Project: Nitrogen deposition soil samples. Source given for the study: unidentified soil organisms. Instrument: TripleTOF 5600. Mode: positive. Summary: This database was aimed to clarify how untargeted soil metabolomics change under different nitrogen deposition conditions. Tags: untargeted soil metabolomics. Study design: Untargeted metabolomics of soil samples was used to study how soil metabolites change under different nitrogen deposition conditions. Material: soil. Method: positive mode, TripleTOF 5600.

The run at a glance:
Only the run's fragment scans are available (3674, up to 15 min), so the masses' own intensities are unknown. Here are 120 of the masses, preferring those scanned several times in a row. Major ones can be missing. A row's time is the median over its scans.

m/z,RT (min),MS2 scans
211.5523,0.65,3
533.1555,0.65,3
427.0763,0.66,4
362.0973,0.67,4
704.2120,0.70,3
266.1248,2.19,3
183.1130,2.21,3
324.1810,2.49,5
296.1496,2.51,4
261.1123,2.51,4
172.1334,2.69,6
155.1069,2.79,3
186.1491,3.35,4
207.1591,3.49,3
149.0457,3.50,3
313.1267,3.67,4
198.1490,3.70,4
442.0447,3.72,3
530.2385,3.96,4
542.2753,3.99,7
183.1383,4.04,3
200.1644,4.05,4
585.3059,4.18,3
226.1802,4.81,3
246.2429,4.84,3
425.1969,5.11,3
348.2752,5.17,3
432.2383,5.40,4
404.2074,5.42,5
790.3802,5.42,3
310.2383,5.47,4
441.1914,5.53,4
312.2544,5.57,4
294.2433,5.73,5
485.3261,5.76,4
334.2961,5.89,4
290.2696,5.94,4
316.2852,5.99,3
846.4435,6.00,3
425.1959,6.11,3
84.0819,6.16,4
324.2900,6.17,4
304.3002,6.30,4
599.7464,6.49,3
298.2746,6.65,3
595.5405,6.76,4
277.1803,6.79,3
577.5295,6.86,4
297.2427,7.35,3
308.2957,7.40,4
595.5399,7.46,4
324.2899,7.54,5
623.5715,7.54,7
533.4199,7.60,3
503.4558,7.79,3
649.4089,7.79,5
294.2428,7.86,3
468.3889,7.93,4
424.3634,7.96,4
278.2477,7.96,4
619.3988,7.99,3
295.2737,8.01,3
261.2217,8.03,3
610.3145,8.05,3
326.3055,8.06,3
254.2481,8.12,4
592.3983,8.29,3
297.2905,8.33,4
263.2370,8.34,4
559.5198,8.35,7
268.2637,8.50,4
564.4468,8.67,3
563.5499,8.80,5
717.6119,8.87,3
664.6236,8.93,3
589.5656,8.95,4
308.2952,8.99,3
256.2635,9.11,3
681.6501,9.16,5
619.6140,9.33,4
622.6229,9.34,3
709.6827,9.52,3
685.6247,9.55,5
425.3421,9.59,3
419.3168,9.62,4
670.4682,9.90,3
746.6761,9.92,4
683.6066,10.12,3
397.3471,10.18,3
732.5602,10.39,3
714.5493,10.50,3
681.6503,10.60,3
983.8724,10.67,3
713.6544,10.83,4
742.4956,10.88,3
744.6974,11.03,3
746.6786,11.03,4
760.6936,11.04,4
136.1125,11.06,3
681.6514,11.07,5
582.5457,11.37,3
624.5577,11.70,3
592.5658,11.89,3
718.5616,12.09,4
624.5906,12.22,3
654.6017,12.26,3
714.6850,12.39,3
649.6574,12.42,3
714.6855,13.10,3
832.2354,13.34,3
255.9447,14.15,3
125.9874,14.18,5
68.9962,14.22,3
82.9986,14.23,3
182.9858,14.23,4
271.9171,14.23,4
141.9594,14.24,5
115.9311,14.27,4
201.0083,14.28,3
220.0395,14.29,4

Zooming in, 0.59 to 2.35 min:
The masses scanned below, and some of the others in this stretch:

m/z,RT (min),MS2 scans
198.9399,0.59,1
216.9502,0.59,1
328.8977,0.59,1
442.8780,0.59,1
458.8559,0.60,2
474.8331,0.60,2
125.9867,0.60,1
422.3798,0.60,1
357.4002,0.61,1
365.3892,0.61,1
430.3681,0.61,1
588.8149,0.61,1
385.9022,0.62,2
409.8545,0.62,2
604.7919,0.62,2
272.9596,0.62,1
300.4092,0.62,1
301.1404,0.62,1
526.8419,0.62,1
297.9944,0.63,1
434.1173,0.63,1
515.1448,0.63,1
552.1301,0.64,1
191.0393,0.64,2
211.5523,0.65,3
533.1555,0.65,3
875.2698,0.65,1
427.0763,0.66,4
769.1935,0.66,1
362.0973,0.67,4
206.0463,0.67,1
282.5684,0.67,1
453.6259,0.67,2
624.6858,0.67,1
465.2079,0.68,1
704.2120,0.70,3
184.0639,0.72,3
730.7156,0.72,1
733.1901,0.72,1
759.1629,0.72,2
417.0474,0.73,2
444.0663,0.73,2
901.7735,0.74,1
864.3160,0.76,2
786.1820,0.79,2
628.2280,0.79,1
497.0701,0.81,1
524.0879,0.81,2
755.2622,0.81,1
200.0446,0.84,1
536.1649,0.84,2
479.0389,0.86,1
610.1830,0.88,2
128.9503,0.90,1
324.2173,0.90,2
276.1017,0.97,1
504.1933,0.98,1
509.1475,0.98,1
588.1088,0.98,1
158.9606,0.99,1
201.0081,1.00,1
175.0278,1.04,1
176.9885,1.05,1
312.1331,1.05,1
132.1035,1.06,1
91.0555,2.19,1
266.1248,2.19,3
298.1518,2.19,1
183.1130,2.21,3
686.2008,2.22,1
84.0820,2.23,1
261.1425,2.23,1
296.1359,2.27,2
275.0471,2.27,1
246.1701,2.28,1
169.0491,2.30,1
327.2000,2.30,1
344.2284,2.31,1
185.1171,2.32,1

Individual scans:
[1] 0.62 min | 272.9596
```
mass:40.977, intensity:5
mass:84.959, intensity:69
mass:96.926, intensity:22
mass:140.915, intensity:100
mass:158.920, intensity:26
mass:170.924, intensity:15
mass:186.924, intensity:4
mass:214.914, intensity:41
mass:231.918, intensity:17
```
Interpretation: Likely inorganic or metal-containing ion.

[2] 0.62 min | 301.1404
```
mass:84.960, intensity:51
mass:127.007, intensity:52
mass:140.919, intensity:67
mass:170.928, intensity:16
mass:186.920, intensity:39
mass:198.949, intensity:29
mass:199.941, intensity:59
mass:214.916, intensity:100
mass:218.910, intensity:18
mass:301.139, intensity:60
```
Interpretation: Tentative composition C16H22NaO4+. This ion alone may not settle the call. Some main peaks are unassigned, so the spectrum may be mixed.

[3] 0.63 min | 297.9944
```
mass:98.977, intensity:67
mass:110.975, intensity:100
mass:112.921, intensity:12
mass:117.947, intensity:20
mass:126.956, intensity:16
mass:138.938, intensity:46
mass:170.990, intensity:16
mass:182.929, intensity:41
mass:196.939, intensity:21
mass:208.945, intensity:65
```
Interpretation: Likely inorganic or metal-containing ion.

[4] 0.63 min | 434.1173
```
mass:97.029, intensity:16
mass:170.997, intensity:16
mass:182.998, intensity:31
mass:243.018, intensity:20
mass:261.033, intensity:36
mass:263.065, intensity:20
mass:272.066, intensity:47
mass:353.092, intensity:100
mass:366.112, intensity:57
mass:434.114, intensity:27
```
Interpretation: Losses from the precursor: C6H10O5 to 272.066. Formula: undetermined. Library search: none.

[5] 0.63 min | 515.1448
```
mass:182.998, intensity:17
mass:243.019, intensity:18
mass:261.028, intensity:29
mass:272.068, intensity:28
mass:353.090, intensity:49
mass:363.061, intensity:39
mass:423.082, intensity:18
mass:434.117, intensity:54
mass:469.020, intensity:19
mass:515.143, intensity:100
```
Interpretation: Losses from the precursor: C6H10O5 to 353.090. Formula: undetermined. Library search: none.

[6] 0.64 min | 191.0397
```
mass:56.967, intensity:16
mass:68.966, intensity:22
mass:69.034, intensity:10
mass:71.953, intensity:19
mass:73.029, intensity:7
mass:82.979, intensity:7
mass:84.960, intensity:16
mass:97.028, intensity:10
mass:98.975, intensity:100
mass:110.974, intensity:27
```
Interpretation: Likely calcium adduct ion: CaC6H14NOCl+.

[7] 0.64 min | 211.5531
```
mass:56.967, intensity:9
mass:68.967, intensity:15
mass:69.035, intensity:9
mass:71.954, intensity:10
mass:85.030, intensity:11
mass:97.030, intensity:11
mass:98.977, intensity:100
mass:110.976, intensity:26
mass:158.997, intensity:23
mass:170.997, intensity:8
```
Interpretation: Formula: undetermined. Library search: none.

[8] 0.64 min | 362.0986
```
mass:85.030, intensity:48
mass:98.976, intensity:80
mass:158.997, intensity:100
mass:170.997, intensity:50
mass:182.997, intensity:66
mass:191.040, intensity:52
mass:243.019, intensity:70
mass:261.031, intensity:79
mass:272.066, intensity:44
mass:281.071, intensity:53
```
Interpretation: Small ions: 85.030 C4H5O2+. Formula: undetermined. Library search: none.

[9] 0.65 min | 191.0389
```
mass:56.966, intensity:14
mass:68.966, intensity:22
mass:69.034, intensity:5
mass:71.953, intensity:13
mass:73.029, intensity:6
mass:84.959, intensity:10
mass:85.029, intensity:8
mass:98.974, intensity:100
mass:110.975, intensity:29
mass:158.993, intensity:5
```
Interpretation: Likely calcium adduct ion: CaC6H14NOCl+.

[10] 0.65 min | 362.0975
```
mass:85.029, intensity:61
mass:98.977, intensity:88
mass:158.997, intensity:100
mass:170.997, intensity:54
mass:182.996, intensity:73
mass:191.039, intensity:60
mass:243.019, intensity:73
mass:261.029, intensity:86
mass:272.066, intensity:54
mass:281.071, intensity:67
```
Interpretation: Small ions: 85.029 C4H5O2+. Formula: undetermined. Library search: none.

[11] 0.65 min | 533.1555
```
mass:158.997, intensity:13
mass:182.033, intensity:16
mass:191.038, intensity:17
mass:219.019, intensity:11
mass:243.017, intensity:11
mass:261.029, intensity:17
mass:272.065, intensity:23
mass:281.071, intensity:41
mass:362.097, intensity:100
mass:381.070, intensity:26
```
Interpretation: Tentative formulas, best first: C19H35O13P2+, score 0.10. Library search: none.

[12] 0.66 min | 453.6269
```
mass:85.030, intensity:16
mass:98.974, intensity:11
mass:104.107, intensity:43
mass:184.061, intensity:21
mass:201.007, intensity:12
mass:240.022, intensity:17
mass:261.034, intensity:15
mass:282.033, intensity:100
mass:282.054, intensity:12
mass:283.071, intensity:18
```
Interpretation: Small ions: 104.107 C5H14NO+, 85.030 C4H5O2+. Formula: undetermined. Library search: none.

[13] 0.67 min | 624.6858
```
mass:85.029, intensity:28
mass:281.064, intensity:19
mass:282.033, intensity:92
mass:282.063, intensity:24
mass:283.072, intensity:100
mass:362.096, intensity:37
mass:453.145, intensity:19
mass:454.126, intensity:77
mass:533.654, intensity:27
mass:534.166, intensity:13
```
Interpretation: Small ions: 85.029 C4H5O2+. Formula: undetermined. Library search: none.

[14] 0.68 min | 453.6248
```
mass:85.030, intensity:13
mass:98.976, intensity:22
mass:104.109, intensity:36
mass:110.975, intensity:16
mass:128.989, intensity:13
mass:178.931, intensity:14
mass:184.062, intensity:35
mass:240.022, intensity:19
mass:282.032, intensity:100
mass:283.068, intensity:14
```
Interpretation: Small ions: 104.109 C5H14NO+. Formula: undetermined. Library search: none.

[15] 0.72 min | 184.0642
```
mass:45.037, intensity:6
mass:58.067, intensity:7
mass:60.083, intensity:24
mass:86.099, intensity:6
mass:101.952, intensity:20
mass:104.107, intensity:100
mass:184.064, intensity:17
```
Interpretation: Tentatively choline sulfate, C[N+](C)(C)CCOS(=O)(=O)[O-] (C5H14NO4S, [M]+).
Peak assignments: 104.107: C5H14NO+ (SO3 lost); 184.064: C5H14NO4S+ (precursor)
Chance of each structure for C5H13NO4S [M]+: choline sulfate, C[N+](C)(C)CCOS(=O)(=O)[O-] (69%); none of these (31%)

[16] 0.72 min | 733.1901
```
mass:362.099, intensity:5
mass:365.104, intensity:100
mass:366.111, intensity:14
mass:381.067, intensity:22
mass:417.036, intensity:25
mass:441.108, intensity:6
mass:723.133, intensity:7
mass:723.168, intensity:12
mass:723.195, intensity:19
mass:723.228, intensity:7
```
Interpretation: Tentative formulas, best first: C24H37N4O22+, score 0.09. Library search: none.

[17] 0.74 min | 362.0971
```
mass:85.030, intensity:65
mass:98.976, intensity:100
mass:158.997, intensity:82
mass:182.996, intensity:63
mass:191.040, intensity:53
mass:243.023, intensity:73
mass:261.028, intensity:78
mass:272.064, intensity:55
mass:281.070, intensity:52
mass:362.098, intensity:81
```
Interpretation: Small ions: 85.030 C4H5O2+. Formula: undetermined. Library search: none.

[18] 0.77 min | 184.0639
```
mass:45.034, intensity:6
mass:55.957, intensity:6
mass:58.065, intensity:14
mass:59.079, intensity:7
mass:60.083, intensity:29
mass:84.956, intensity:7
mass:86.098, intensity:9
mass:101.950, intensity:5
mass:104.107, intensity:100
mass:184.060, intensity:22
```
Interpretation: [M+H]+ of C5H13NO4S, probably choline sulfate, C[N+](C)(C)CCOS(=O)(=O)[O-]. Class: Organic sulfuric acids and derivatives.
Peak assignments: 45.034: C2H5O+; 58.065: C3H8N+ dimethyliminium; 104.107: C5H14NO+ choline
Chance of each structure for C5H13NO4S [M+H]+: choline sulfate, C[N+](C)(C)CCOS(=O)(=O)[O-] (81%); none of these (19%)

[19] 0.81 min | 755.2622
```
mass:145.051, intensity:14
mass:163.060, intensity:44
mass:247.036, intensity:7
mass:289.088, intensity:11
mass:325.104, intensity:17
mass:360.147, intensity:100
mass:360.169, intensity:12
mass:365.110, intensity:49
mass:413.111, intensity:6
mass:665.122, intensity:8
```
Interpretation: Tentative formulas, best first: C42H40N2NaO10+, score 0.08. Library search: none.

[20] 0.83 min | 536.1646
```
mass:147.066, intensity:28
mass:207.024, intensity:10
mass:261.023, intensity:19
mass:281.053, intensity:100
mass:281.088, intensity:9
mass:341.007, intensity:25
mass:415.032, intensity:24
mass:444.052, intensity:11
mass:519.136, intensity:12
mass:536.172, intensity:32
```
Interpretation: Likely siloxane background ion. This scan alone may not settle the call.

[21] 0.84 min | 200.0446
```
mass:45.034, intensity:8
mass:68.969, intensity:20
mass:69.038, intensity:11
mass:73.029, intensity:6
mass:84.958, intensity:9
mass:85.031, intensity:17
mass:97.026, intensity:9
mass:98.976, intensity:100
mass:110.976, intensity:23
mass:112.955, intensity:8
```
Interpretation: Small ions: 45.034 C2H5O+. Formula: undetermined. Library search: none.

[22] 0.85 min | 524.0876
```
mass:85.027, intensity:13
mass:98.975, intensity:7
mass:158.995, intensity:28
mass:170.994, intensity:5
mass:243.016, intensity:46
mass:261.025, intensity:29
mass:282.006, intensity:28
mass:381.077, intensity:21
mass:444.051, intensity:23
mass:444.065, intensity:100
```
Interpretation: Tentative formulas, best first: C26H17F3N3O4S+, score 0.34. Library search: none.

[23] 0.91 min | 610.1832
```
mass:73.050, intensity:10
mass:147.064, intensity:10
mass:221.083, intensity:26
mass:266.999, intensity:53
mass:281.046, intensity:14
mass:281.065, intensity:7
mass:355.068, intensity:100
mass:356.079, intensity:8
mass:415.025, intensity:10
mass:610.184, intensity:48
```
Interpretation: Likely siloxane background ion.

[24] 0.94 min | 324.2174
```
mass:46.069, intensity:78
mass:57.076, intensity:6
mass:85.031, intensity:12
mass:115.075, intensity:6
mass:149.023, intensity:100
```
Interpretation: Ion C18H30NO4+, likely [M+NH4]+ of C18H26O4; structure open.
Peak assignments: 115.075: C6H11O2+; 149.023: C8H5O3+
Chance of each structure for C18H26O4 [M+NH4]+: CCCCOC(=O)c1ccccc1C(=O)OCC(CC)CC (6%); 1-O-butyl 2-O-hexyl benzene-1,2-dicarboxylate, CCCCCCOC(=O)c1ccccc1C(=O)OCCCC (5%); none of these (89%)

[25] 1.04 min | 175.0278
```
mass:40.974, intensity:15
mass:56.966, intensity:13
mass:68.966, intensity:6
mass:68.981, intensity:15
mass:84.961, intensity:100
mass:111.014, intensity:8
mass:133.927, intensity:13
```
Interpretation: Likely inorganic or metal-containing ion.

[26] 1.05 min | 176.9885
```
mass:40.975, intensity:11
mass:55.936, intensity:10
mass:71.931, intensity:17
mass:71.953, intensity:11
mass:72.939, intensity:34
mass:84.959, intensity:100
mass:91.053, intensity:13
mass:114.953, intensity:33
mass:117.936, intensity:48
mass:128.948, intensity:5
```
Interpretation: Likely inorganic or metal-containing ion.

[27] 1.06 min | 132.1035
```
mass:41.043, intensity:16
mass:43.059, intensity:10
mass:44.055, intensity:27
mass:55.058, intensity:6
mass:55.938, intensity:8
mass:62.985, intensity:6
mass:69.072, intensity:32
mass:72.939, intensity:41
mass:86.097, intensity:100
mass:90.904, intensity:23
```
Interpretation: Losses from the precursor: CH2O2 to 86.097. Small ions: 86.097 C5H12N+. Formula: undetermined. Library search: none.

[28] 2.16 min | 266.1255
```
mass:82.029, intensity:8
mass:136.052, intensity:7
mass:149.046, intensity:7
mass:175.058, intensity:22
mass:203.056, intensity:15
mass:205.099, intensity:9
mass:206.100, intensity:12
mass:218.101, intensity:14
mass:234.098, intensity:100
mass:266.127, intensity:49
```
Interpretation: Ion C11H16N5O3+, likely [M+H]+ of C11H15N5O3; structure open.
Peak assignments: 82.029: C4H4NO+; 136.052: C6H6N3O+; 149.046: C6H5N4O+; 203.056: C9H7N4O2+; 234.098: C10H12N5O2+ (CH4O lost); 266.127: C11H16N5O3+ (precursor)

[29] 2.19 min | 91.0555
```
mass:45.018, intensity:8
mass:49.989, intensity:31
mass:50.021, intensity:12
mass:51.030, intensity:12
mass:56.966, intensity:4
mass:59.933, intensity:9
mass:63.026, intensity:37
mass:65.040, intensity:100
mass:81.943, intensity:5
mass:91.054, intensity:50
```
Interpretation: Tentative composition C7H7+.
Peak assignments: 65.040: C5H5+ (C2H2 lost); 91.054: C7H7+ (precursor)

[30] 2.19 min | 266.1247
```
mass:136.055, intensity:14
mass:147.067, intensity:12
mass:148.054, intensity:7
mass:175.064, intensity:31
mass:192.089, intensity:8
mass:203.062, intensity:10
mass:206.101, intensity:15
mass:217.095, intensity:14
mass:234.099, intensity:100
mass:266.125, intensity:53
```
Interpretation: Ion C11H16N5O3+, likely [M+H]+ of C11H15N5O3; structure open.
Peak assignments: 147.067: C7H7N4+; 192.089: C8H10N5O+ (C3H6O2 lost); 234.099: C10H12N5O2+ (CH4O lost); 266.125: C11H16N5O3+ (precursor)

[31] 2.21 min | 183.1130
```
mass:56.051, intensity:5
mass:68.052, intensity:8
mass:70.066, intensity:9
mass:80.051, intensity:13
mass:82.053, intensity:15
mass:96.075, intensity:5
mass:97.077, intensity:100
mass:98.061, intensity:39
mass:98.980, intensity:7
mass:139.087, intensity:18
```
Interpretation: Ion formula C9H15N2O2+; adduct and structure open.
Peak assignments: 70.066: C4H8N+; 80.051: C5H6N+; 97.077: C5H9N2+ (C4H6O2 lost); 98.061: C5H8NO+ (C4H7NO lost); 139.087: C7H11N2O+ (C2H4O lost)

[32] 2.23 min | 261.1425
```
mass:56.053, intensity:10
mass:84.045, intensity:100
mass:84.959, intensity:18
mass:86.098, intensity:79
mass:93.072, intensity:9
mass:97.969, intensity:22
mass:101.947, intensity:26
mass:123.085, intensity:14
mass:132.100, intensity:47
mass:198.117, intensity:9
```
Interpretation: [M+H]+ of C11H20N2O5; probably gamma-Glutamylleucine, CC(C)CC(NC(=O)CCC(N)C(=O)O)C(=O)O or a near isomer. This scan alone may not settle the call.
Peak assignments: 84.045: C4H6NO+; 86.098: C5H12N+
Chance of each structure for C11H20N2O5 [M+H]+: gamma-Glutamylleucine, CC(C)CC(NC(=O)CCC(N)C(=O)O)C(=O)O (39%); gamma-Glu-Ile, CCC(C)C(NC(=O)CCC(N)C(=O)O)C(=O)O (4%); CC(C)CC(NC(CCC(N)=O)C(=O)O)C(=O)O (3%); none of these (54%)

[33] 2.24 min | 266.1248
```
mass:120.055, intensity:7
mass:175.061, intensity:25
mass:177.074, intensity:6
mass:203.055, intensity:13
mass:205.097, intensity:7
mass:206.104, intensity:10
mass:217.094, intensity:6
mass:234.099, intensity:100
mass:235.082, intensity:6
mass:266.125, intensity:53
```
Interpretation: Ion C11H16N5O3+, likely [M+H]+ of C11H15N5O3; structure open.
Peak assignments: 120.055: C6H6N3+; 175.061: C8H7N4O+ (C3H9NO2 lost); 203.055: C9H7N4O2+; 206.104: C9H12N5O+ (C2H4O2 lost); 234.099: C10H12N5O2+ (CH4O lost); 235.082: C10H11N4O3+ (CH5N lost); 266.125: C11H16N5O3+ (precursor)

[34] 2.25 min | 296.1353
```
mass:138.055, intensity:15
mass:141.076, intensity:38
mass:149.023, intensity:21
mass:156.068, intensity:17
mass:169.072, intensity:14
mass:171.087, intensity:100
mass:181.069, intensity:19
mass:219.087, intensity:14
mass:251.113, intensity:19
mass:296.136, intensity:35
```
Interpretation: Ion C12H18N5O4+, likely [M+H]+ of C12H17N5O4; structure open.
Peak assignments: 138.055: C7H8NO2+; 141.076: C5H9N4O+; 149.023: C8H5O3+; 169.072: C6H9N4O2+; 171.087: C6H11N4O2+; 219.087: C10H11N4O2+ (C2H7NO2 lost); 251.113: C11H15N4O3+ (CH3NO lost); 296.136: C12H18N5O4+ (precursor)

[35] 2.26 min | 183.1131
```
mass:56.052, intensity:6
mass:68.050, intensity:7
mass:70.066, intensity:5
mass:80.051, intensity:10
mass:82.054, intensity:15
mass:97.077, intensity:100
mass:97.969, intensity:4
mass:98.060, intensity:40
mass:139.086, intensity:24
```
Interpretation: Ion formula C9H15N2O2+; adduct and structure open.
Peak assignments: 68.050: C4H6N+; 70.066: C4H8N+; 97.077: C5H9N2+ (C4H6O2 lost); 98.060: C5H8NO+ (C4H7NO lost); 139.086: C7H11N2O+ (C2H4O lost)

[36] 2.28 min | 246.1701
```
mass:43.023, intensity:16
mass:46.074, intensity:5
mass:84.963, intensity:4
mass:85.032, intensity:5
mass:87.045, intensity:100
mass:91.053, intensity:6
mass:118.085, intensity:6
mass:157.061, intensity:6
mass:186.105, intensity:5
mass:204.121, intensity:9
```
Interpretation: Small ions: 87.045 C4H7O2+. Tentative formulas, best first: C12H24NO4+, score 0.10. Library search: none.

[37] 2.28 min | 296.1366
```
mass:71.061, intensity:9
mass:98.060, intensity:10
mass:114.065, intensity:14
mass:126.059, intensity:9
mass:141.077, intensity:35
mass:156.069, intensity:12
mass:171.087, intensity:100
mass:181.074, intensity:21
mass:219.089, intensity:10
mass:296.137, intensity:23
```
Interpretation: Ion C12H18N5O4+, likely [M+H]+ of C12H17N5O4; structure open.
Peak assignments: 71.061: C3H7N2+; 98.060: C5H8NO+; 114.065: C4H8N3O+; 141.077: C5H9N4O+; 171.087: C6H11N4O2+; 219.089: C10H11N4O2+ (C2H7NO2 lost); 296.137: C12H18N5O4+ (precursor)

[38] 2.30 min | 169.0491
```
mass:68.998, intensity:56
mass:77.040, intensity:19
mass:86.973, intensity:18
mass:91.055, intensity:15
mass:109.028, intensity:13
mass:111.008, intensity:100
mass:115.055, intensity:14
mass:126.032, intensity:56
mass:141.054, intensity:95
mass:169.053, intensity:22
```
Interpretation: Ion C8H9O4+, likely [M+H]+ of C8H8O4; structure open.
Peak assignments: 68.998: C3HO2+; 77.040: C6H5+ (C2H4O4 lost); 91.055: C7H7+ (CH2O4 lost); 109.028: C6H5O2+ (C2H4O2 lost); 111.008: C5H3O3+ (C3H6O lost); 141.054: C7H9O3+ (CO lost)
Chance of each structure for C8H8O4 [M+H]+: Citreopyrone C, COc1cc(=O)oc(C=O)c1C (14%); (2-hydroxy-4-methoxyphenyl) formate, COc1ccc(OC=O)c(O)c1 (7%); (4-methoxy-6-oxocyclohexa-1,3-dien-1-yl) formate, COC1=CC=C(OC=O)C(=O)C1 (5%); none of these (74%)

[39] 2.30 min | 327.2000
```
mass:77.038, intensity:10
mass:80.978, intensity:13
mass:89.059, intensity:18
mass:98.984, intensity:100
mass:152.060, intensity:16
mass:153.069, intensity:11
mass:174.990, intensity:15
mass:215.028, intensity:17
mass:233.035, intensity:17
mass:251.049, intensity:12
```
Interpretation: Tentative composition C14H31O8+. The call may need more than this one scan. Some main peaks are unassigned, so the spectrum may be mixed.

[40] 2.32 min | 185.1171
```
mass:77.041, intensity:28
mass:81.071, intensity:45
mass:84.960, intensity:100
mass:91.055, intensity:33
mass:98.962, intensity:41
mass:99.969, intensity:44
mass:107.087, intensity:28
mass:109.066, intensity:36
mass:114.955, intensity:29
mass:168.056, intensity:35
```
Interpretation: Tentative composition C10H17O3+. Some main peaks are unassigned, so the spectrum may be mixed.

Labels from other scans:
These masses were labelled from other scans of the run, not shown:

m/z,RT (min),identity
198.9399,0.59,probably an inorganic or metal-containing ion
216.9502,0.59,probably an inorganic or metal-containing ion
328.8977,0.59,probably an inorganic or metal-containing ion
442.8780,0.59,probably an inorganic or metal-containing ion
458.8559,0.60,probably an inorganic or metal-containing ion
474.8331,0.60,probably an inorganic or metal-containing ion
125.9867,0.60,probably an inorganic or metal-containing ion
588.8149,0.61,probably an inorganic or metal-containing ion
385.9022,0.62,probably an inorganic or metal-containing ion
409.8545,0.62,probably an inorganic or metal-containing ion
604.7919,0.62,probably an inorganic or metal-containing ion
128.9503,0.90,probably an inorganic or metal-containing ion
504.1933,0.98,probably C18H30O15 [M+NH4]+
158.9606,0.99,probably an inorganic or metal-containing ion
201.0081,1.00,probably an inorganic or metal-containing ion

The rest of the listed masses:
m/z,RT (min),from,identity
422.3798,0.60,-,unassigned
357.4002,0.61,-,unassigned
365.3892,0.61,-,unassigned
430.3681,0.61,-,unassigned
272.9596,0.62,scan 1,probably an inorganic or metal-containing ion
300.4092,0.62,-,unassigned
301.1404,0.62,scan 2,tentatively C16H22NaO4+ (the spectrum may be mixed)
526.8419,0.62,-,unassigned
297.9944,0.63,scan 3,probably an inorganic or metal-containing ion
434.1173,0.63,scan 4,unassigned
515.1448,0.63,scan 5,unassigned
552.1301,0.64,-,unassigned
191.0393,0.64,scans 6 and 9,probably a calcium adduct ion
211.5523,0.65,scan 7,unassigned
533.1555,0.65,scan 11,unassigned
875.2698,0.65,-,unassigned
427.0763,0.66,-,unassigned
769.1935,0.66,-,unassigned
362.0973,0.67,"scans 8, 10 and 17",unassigned
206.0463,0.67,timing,probably [M+Na]+ of the molecule that gives 184.0639 (likely choline sulfate)
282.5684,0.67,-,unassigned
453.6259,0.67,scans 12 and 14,unassigned
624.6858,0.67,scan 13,unassigned
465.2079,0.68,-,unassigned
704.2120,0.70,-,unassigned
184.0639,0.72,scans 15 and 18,"likely choline sulfate, C5H13NO4S [M+H]+"
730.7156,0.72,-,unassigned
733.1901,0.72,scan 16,unassigned
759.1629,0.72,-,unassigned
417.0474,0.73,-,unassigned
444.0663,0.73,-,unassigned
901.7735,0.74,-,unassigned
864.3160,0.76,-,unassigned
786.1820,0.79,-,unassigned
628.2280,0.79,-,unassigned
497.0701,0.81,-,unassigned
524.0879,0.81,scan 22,unassigned
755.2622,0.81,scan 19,unassigned
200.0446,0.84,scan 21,unassigned
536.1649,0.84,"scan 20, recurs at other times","probably a siloxane background ion (perhaps background, or a peak's tail)"
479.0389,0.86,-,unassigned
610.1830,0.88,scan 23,probably a siloxane background ion
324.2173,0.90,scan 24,probably C18H26O4 [M+NH4]+
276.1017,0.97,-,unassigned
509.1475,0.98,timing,probably [M+Na]+ of the molecule that gives 504.1933 (C18H30O15)
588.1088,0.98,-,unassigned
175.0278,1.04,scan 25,probably an inorganic or metal-containing ion
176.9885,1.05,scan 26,probably an inorganic or metal-containing ion
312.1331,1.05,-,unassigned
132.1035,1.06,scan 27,unassigned
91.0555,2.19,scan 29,tentatively C7H7+
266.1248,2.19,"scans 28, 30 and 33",probably C11H15N5O3 [M+H]+
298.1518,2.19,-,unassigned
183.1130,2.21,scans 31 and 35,C9H15N2O2+
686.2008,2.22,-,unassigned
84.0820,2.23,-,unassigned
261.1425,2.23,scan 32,"likely gamma-Glutamylleucine or an isomer, C11H20N2O5 [M+H]+"
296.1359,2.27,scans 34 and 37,probably C12H17N5O4 [M+H]+
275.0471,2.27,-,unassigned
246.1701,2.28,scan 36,unassigned
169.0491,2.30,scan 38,probably C8H8O4 [M+H]+
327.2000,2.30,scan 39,tentatively C14H31O8+ (the spectrum may be mixed)
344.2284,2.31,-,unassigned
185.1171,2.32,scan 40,tentatively C10H17O3+ (the spectrum may be mixed)

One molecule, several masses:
- At 0.72 min, 2 masses probably come from one molecule, likely choline sulfate (C5H13NO4S): 184.0639 [M+H]+ and 206.0463 [M+Na]+.
- At 0.98 min, 2 masses probably come from one molecule, C18H30O15: 504.1933 [M+NH4]+ and 509.1475 [M+Na]+.